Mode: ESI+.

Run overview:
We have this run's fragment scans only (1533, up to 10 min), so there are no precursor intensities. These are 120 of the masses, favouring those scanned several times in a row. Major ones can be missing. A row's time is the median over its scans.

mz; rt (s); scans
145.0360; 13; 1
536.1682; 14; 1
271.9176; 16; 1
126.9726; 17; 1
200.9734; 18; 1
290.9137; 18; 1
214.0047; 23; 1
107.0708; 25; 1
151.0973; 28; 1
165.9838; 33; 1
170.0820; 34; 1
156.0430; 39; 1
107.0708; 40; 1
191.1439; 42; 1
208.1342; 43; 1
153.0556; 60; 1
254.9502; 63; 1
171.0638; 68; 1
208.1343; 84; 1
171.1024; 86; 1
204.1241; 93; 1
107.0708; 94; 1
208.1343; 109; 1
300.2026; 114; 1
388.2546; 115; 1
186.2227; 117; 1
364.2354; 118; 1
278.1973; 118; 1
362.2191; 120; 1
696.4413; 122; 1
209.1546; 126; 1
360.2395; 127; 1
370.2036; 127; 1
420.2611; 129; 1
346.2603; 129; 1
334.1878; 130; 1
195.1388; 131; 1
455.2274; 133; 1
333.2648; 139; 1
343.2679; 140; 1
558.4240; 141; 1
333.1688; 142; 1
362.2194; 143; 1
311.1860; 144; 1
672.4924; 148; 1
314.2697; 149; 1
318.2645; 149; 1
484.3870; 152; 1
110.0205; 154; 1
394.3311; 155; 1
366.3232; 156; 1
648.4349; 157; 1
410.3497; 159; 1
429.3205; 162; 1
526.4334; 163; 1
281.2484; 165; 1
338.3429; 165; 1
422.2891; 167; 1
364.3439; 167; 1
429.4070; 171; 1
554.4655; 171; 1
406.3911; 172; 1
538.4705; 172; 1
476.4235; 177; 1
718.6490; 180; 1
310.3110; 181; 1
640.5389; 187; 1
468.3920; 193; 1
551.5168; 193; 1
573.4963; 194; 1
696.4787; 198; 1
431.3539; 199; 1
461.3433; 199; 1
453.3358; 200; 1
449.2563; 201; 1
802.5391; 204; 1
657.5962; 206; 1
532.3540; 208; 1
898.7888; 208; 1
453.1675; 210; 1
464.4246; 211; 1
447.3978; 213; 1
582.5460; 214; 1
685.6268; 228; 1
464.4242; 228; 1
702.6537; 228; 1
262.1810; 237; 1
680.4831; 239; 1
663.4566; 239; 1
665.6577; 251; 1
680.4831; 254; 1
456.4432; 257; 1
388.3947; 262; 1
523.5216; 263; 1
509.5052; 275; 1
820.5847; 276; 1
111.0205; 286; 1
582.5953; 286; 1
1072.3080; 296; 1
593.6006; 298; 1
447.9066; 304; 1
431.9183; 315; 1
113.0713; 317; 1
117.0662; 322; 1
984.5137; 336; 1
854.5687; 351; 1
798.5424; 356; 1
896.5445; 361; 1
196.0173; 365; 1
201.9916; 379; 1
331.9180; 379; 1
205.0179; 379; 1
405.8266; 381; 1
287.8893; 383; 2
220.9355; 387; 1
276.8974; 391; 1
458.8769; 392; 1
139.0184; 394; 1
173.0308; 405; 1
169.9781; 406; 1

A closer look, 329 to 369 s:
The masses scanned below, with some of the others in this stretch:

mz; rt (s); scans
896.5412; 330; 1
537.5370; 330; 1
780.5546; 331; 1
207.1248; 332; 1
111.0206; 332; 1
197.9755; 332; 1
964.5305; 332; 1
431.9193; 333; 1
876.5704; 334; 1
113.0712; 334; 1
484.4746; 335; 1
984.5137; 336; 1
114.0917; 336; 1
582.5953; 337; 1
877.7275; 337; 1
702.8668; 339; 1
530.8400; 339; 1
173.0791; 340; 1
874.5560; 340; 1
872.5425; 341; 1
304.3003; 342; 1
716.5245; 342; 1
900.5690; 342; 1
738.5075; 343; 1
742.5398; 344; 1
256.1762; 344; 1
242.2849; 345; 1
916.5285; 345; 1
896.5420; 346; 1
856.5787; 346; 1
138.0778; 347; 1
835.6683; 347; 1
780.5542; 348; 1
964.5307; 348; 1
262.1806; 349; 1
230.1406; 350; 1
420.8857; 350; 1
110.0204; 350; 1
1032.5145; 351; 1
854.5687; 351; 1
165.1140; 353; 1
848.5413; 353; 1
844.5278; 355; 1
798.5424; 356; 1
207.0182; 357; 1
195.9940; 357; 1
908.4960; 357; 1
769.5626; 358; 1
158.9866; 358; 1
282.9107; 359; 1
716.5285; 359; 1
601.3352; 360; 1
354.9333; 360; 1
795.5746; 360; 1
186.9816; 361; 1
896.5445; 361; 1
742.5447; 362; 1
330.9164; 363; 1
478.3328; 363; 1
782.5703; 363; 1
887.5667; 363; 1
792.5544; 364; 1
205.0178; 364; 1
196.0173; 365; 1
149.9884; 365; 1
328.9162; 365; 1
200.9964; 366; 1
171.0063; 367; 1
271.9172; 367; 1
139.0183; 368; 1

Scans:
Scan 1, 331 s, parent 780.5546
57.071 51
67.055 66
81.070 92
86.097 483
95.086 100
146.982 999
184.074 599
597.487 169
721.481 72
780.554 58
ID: Likely formula C42H80NO8P ([M+Na]+, ion C42H80NNaO8P+). Confidence 0.96. Likely class: Glycerophospholipids.
Assigned peaks:
- m/z 57.071 C4H9+
- m/z 67.055 C5H7+
- m/z 81.070 C6H9+
- m/z 86.097 C5H12N+
- m/z 95.086 C7H11+
- m/z 146.982 C2H5NaO4P+
- m/z 721.481 C39H71NaO8P+ loss of C3H9N
- m/z 780.554 C42H80NNaO8P+ precursor

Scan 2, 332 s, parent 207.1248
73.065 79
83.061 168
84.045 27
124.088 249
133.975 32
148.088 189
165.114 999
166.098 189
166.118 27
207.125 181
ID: Likely formula C10H14N4O ([M+H]+, ion C10H15N4O+). Confidence 0.81.
Assigned peaks:
- m/z 73.065 C4H9O+
- m/z 83.061 C4H7N2+
- m/z 124.088 C6H10N3+ loss of C4H5NO
- m/z 148.088 C8H10N3+ loss of C2H5NO
- m/z 165.114 C8H13N4+ loss of C2H2O
- m/z 166.098 C8H12N3O+ loss of C2H3N
- m/z 207.125 C10H15N4O+ precursor

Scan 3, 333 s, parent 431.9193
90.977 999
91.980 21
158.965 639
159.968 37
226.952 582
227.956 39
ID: Likely inorganic or metal-containing ion. Confidence 0.80.

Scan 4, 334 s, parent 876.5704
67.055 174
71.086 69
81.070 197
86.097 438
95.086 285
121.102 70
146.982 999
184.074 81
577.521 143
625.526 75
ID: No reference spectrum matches. No formula scored well. By mass alone: 121.102 C9H13+, 95.086 C7H11+, 86.097 C5H12N+, 81.070 C6H9+, 71.086 C5H11+, 67.055 C5H7+.

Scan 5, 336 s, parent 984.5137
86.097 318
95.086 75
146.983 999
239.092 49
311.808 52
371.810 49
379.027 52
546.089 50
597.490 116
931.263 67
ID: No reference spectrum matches. No formula scored well. By mass alone: 95.086 C7H11+, 86.097 C5H12N+. Commonly read as 86.097 (leucine or isoleucine immonium), though other structures fit.

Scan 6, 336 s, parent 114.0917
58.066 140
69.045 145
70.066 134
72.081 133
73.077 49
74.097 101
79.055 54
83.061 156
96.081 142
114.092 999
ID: Likely formula C6H11NO ([M+H]+, ion C6H12NO+). Confidence 0.78.
Possible structures for C6H11NO [M+H]+ (probability):
- Caprolactam, OC1=NCCCCC1, p=0.24
- 3-iminohexan-2-one, CCCC(=N)C(C)=O, p=0.06
- other, p=0.70
Assigned peaks:
- m/z 58.066 C3H8N+ loss of C3H4O
- m/z 70.066 C4H8N+ loss of C2H4O
- m/z 72.081 C4H10N+ loss of C2H2O
- m/z 79.055 C6H7+ loss of H2O + NH3
- m/z 96.081 C6H10N+ loss of H2O
- m/z 114.092 C6H12NO+ precursor

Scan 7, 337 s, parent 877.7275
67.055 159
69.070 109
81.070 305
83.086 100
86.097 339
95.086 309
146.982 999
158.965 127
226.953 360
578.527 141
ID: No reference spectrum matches. No formula scored well. By mass alone: 95.086 C7H11+, 86.097 C5H12N+, 83.086 C6H11+, 81.070 C6H9+, 69.070 C5H9+, 67.055 C5H7+. Commonly read as 86.097 (leucine or isoleucine immonium), though other structures fit.

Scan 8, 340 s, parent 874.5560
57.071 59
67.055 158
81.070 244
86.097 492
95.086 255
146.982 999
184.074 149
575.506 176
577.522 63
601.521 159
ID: Best ion formula, uncertain: C47H82NNaO10P+. Another ion of the same compound would help confirm this. Confidence 0.53.
Assigned peaks:
- m/z 57.071 C4H9+
- m/z 67.055 C5H7+
- m/z 81.070 C6H9+
- m/z 86.097 C5H12N+
- m/z 95.086 C7H11+
- m/z 146.982 C2H5NaO4P+

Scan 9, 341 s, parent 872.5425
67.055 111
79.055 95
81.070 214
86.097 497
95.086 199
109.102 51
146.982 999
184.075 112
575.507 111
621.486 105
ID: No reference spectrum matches. No formula scored well. By mass alone: 109.102 C8H13+, 95.086 C7H11+, 86.097 C5H12N+, 81.070 C6H9+, 79.055 C6H7+, 67.055 C5H7+.

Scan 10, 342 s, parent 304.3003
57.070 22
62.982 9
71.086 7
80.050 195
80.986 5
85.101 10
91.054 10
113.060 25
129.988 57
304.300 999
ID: [M]+ of C21H38N: Cetylpyridinium, CCCCCCCCCCCCCCCC[n+]1ccccc1, or an isomer much like it. Confidence 0.91.
Assigned peaks:
- m/z 57.070 C4H9+
- m/z 80.050 C5H6N+
- m/z 85.101 C6H13+
- m/z 91.054 C7H7+
- m/z 304.300 C21H38N+ precursor

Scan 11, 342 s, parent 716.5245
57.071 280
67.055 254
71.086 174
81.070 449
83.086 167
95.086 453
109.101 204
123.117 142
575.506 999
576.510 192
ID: Level 3: PE 34:2 | C39H74NO8P | [M+H]+.
Assigned peaks:
- m/z 57.071 C4H9+
- m/z 67.055 C5H7+
- m/z 71.086 C5H11+
- m/z 81.070 C6H9+
- m/z 83.086 C6H11+
- m/z 95.086 C7H11+
- m/z 109.101 C8H13+
- m/z 123.117 C9H15+
- m/z 575.506 C37H67O4+

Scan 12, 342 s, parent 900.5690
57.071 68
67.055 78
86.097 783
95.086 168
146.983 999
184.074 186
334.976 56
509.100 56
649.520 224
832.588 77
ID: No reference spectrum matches. No formula scored well. By mass alone: 95.086 C7H11+, 86.097 C5H12N+, 67.055 C5H7+, 57.071 C4H9+.

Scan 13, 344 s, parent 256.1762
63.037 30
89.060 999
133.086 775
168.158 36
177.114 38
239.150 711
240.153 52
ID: Likely pentaethylene glycol, OCCOCCOCCOCCOCCO or a close isomer (C10H22O6, [M+NH4]+). Confidence 0.75. Likely class: Organooxygen compounds.
Possible structures for C10H22O6 [M+NH4]+ (probability):
- pentaethylene glycol, OCCOCCOCCOCCOCCO, p=0.45
- other, p=0.55
Assigned peaks:
- m/z 89.060 C4H9O2+
- m/z 133.086 C6H13O3+
- m/z 239.150 C10H23O6+ loss of NH3

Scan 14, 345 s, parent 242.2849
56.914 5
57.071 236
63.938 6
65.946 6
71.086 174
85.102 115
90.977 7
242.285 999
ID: The ion is C16H36N+. Confidence 1.00. Likely class: Organonitrogen compounds.
Assigned peaks:
- m/z 57.071 C4H9+
- m/z 71.086 C5H11+
- m/z 85.102 C6H13+
- m/z 242.285 C16H36N+ precursor

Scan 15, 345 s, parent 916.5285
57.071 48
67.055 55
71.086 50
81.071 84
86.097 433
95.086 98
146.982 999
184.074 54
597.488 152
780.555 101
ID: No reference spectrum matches. No formula scored well. By mass alone: 95.086 C7H11+, 86.097 C5H12N+, 81.071 C6H9+, 67.055 C5H7+.

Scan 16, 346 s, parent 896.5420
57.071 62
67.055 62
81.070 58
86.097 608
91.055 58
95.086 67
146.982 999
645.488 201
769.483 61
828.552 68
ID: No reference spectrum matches. No formula scored well. By mass alone: 95.086 C7H11+, 91.055 C7H7+, 86.097 C5H12N+, 81.070 C6H9+, 67.055 C5H7+, 57.071 C4H9+.

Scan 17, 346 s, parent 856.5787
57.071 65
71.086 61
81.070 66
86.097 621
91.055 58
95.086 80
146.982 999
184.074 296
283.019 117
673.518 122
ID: A weak lead: PC 40:7, C48H82NO8P, [M+Na]+. What was isolated is the M+2 isotope of that ion. Confidence 0.63.

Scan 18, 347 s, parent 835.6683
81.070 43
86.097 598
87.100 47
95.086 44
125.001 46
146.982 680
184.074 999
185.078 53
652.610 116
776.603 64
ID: Best ion formula, uncertain: C47H93N2NaO6P+. Confidence 0.65.
Assigned peaks:
- m/z 81.070 C6H9+
- m/z 86.097 C5H12N+
- m/z 95.086 C7H11+
- m/z 146.982 C2H5NaO4P+

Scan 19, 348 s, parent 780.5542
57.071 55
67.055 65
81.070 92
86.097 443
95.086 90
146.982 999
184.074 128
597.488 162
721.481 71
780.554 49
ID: Likely formula C42H80NO8P ([M+Na]+, ion C42H80NNaO8P+). Confidence 0.82.
Assigned peaks:
- m/z 57.071 C4H9+
- m/z 67.055 C5H7+
- m/z 81.070 C6H9+
- m/z 86.097 C5H12N+
- m/z 95.086 C7H11+
- m/z 146.982 C2H5NaO4P+
- m/z 721.481 C39H71NaO8P+ loss of C3H9N
- m/z 780.554 C42H80NNaO8P+ precursor

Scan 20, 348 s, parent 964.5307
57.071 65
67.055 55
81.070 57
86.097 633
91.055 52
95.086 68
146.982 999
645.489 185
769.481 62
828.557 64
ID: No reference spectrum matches. No formula scored well. By mass alone: 95.086 C7H11+, 91.055 C7H7+, 86.097 C5H12N+, 81.070 C6H9+, 67.055 C5H7+, 57.071 C4H9+.

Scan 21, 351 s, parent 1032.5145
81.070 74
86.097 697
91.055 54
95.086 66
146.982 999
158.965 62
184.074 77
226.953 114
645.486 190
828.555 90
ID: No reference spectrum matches. No formula scored well. By mass alone: 95.086 C7H11+, 91.055 C7H7+, 86.097 C5H12N+, 81.070 C6H9+.

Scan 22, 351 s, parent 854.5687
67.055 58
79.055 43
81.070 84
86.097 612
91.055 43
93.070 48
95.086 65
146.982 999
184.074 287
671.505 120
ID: Likely formula C48H82NO8P ([M+Na]+, ion C48H82NNaO8P+). Confidence 0.89. Likely class: Glycerophospholipids.
Assigned peaks:
- m/z 67.055 C5H7+
- m/z 79.055 C6H7+
- m/z 81.070 C6H9+
- m/z 86.097 C5H12N+
- m/z 91.055 C7H7+
- m/z 93.070 C7H9+
- m/z 95.086 C7H11+
- m/z 146.982 C2H5NaO4P+

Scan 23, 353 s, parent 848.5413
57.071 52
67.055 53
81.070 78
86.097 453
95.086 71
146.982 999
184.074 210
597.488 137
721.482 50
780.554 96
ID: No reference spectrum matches. No formula scored well. By mass alone: 95.086 C7H11+, 86.097 C5H12N+, 81.070 C6H9+, 67.055 C5H7+, 57.071 C4H9+.

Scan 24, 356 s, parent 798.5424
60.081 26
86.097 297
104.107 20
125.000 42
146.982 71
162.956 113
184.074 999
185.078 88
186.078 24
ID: Best ion formula, uncertain: C42H82KNO8P+. Another ion of the same compound would help confirm this. Confidence 0.51.
Assigned peaks:
- m/z 86.097 C5H12N+
- m/z 162.956 C2H5KO4P+

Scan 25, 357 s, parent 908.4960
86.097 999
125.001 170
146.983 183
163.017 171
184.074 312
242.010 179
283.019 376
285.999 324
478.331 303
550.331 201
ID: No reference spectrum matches. No formula scored well. By mass alone: 86.097 C5H12N+.

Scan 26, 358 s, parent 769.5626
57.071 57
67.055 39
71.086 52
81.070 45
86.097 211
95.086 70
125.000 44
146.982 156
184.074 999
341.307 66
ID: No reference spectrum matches. No formula scored well. By mass alone: 95.086 C7H11+, 86.097 C5H12N+, 71.086 C5H11+, 57.071 C4H9+.

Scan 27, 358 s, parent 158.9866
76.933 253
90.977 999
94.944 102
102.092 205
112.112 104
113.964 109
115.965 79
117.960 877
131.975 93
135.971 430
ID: Likely inorganic or metal-containing ion. Confidence 0.80.

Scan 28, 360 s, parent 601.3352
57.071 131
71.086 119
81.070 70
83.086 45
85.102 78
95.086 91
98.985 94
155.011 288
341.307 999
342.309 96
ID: Probably LPI 18:0, C27H53O12P, as [M+H]+. Confidence 0.73.
Assigned peaks:
- m/z 57.071 C4H9+
- m/z 71.086 C5H11+
- m/z 81.070 C6H9+
- m/z 83.086 C6H11+
- m/z 85.102 C6H13+
- m/z 95.086 C7H11+
- m/z 98.985 H4O4P+
- m/z 155.011 C3H8O5P+
- m/z 341.307 C21H41O3+

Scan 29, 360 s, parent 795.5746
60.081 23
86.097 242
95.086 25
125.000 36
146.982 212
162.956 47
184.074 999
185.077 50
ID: Best ion formula, uncertain: C45H81NO8P+.

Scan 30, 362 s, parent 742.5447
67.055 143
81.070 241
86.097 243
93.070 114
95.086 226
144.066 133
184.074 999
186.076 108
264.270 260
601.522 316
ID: The ion is C41H77NO8P+. Confidence 1.00.
Assigned peaks:
- m/z 67.055 C5H7+
- m/z 81.070 C6H9+
- m/z 86.097 C5H12N+
- m/z 93.070 C7H9+
- m/z 95.086 C7H11+
- m/z 144.066 C6H10NO3+
- m/z 184.074 C5H15NO4P+
- m/z 264.270 C18H34N+
- m/z 601.522 C39H69O4+

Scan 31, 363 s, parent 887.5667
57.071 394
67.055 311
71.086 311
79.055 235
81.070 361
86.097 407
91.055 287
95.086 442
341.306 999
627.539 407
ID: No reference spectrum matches. No formula scored well. By mass alone: 95.086 C7H11+, 91.055 C7H7+, 86.097 C5H12N+, 81.070 C6H9+, 79.055 C6H7+, 71.086 C5H11+, 67.055 C5H7+, 57.071 C4H9+. Commonly read as 91.055 (benzyl or tropylium), though other structures fit.

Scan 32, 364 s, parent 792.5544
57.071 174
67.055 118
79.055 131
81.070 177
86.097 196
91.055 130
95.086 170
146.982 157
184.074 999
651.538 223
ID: Best ion formula, uncertain: C45H79NO8P+. Confidence 0.85. Likely class: Glycerophospholipids.
Assigned peaks:
- m/z 57.071 C4H9+
- m/z 67.055 C5H7+
- m/z 79.055 C6H7+
- m/z 81.070 C6H9+
- m/z 86.097 C5H12N+
- m/z 91.055 C7H7+
- m/z 95.086 C7H11+
- m/z 184.074 C5H15NO4P+
- m/z 651.538 C43H71O4+

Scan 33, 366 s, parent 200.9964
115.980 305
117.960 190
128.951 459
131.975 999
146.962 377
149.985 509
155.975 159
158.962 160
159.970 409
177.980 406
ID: Likely inorganic or metal-containing ion. Confidence 0.80.

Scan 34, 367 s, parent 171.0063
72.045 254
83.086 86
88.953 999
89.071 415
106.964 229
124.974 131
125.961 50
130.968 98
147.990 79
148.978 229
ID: Likely inorganic or metal-containing ion. Confidence 0.80.

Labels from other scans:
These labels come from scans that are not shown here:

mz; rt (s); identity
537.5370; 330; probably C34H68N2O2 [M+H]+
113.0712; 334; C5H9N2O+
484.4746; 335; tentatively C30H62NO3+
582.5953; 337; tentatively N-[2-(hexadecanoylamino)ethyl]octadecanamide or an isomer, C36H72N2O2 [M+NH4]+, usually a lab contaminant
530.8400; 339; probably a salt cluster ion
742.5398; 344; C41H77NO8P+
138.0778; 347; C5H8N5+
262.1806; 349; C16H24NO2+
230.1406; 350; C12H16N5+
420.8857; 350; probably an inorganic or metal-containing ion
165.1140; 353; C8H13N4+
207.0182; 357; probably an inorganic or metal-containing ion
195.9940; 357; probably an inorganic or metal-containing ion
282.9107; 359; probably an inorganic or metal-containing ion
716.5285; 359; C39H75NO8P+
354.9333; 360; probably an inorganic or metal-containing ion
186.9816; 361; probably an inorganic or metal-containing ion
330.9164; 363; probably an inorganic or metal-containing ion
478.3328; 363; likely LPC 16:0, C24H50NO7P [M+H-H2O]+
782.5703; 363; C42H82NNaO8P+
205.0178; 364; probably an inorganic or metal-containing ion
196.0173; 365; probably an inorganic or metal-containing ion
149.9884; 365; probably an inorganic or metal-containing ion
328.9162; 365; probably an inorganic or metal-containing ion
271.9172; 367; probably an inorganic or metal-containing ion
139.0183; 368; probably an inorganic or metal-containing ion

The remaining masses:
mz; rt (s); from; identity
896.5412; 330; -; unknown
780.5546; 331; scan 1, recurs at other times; probably C42H80NO8P [M+Na]+ (perhaps background, or a peak's tail)
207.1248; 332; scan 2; probably C10H14N4O [M+H]+
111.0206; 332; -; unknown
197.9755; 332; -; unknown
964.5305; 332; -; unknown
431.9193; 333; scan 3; probably an inorganic or metal-containing ion
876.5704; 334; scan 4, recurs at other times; unknown (perhaps background, or a peak's tail)
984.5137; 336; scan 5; unknown
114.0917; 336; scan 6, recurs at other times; probably C6H11NO [M+H]+ (perhaps background, or a peak's tail)
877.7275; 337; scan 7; unknown
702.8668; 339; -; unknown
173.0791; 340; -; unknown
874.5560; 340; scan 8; tentatively C47H82NNaO10P+
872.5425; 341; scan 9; unknown
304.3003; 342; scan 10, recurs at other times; Cetylpyridinium or an isomer, C21H38N [M]+, usually a lab contaminant (perhaps background, or a peak's tail)
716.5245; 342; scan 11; PE 34:2, C39H74NO8P [M+H]+
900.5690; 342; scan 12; unknown
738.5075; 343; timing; probably [M+Na]+ of the molecule that gives 716.5245 (PE 34:2)
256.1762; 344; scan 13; likely pentaethylene glycol or an isomer, C10H22O6 [M+NH4]+, usually a lab contaminant
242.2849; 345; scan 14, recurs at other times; C16H36N+ (perhaps background, or a peak's tail)
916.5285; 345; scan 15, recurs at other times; unknown (perhaps background, or a peak's tail)
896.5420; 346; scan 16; unknown
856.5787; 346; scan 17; perhaps an isotope peak of C48H82NNaO8P+
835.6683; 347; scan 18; tentatively C47H93N2NaO6P+
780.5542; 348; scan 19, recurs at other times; probably C42H80NO8P [M+Na]+ (perhaps background, or a peak's tail)
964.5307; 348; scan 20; unknown
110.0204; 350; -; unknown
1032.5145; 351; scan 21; unknown
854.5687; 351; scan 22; probably C48H82NO8P [M+Na]+
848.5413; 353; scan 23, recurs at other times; unknown (perhaps background, or a peak's tail)
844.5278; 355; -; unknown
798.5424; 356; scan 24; tentatively C42H82KNO8P+
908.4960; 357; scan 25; unknown
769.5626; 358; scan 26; unknown
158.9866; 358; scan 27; probably an inorganic or metal-containing ion
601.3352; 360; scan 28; likely LPI 18:0, C27H53O12P [M+H]+
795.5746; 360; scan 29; perhaps an isotope peak of C45H81NO8P+
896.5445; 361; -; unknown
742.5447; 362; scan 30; C41H77NO8P+
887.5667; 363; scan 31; unknown
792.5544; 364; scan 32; tentatively C45H79NO8P+
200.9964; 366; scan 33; probably an inorganic or metal-containing ion
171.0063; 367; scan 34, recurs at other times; probably an inorganic or metal-containing ion (perhaps background, or a peak's tail)

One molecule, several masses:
- At 342 s, 2 masses probably come from one molecule, PE 34:2 (C39H74NO8P): 716.5245 [M+H]+ and 738.5075 [M+Na]+.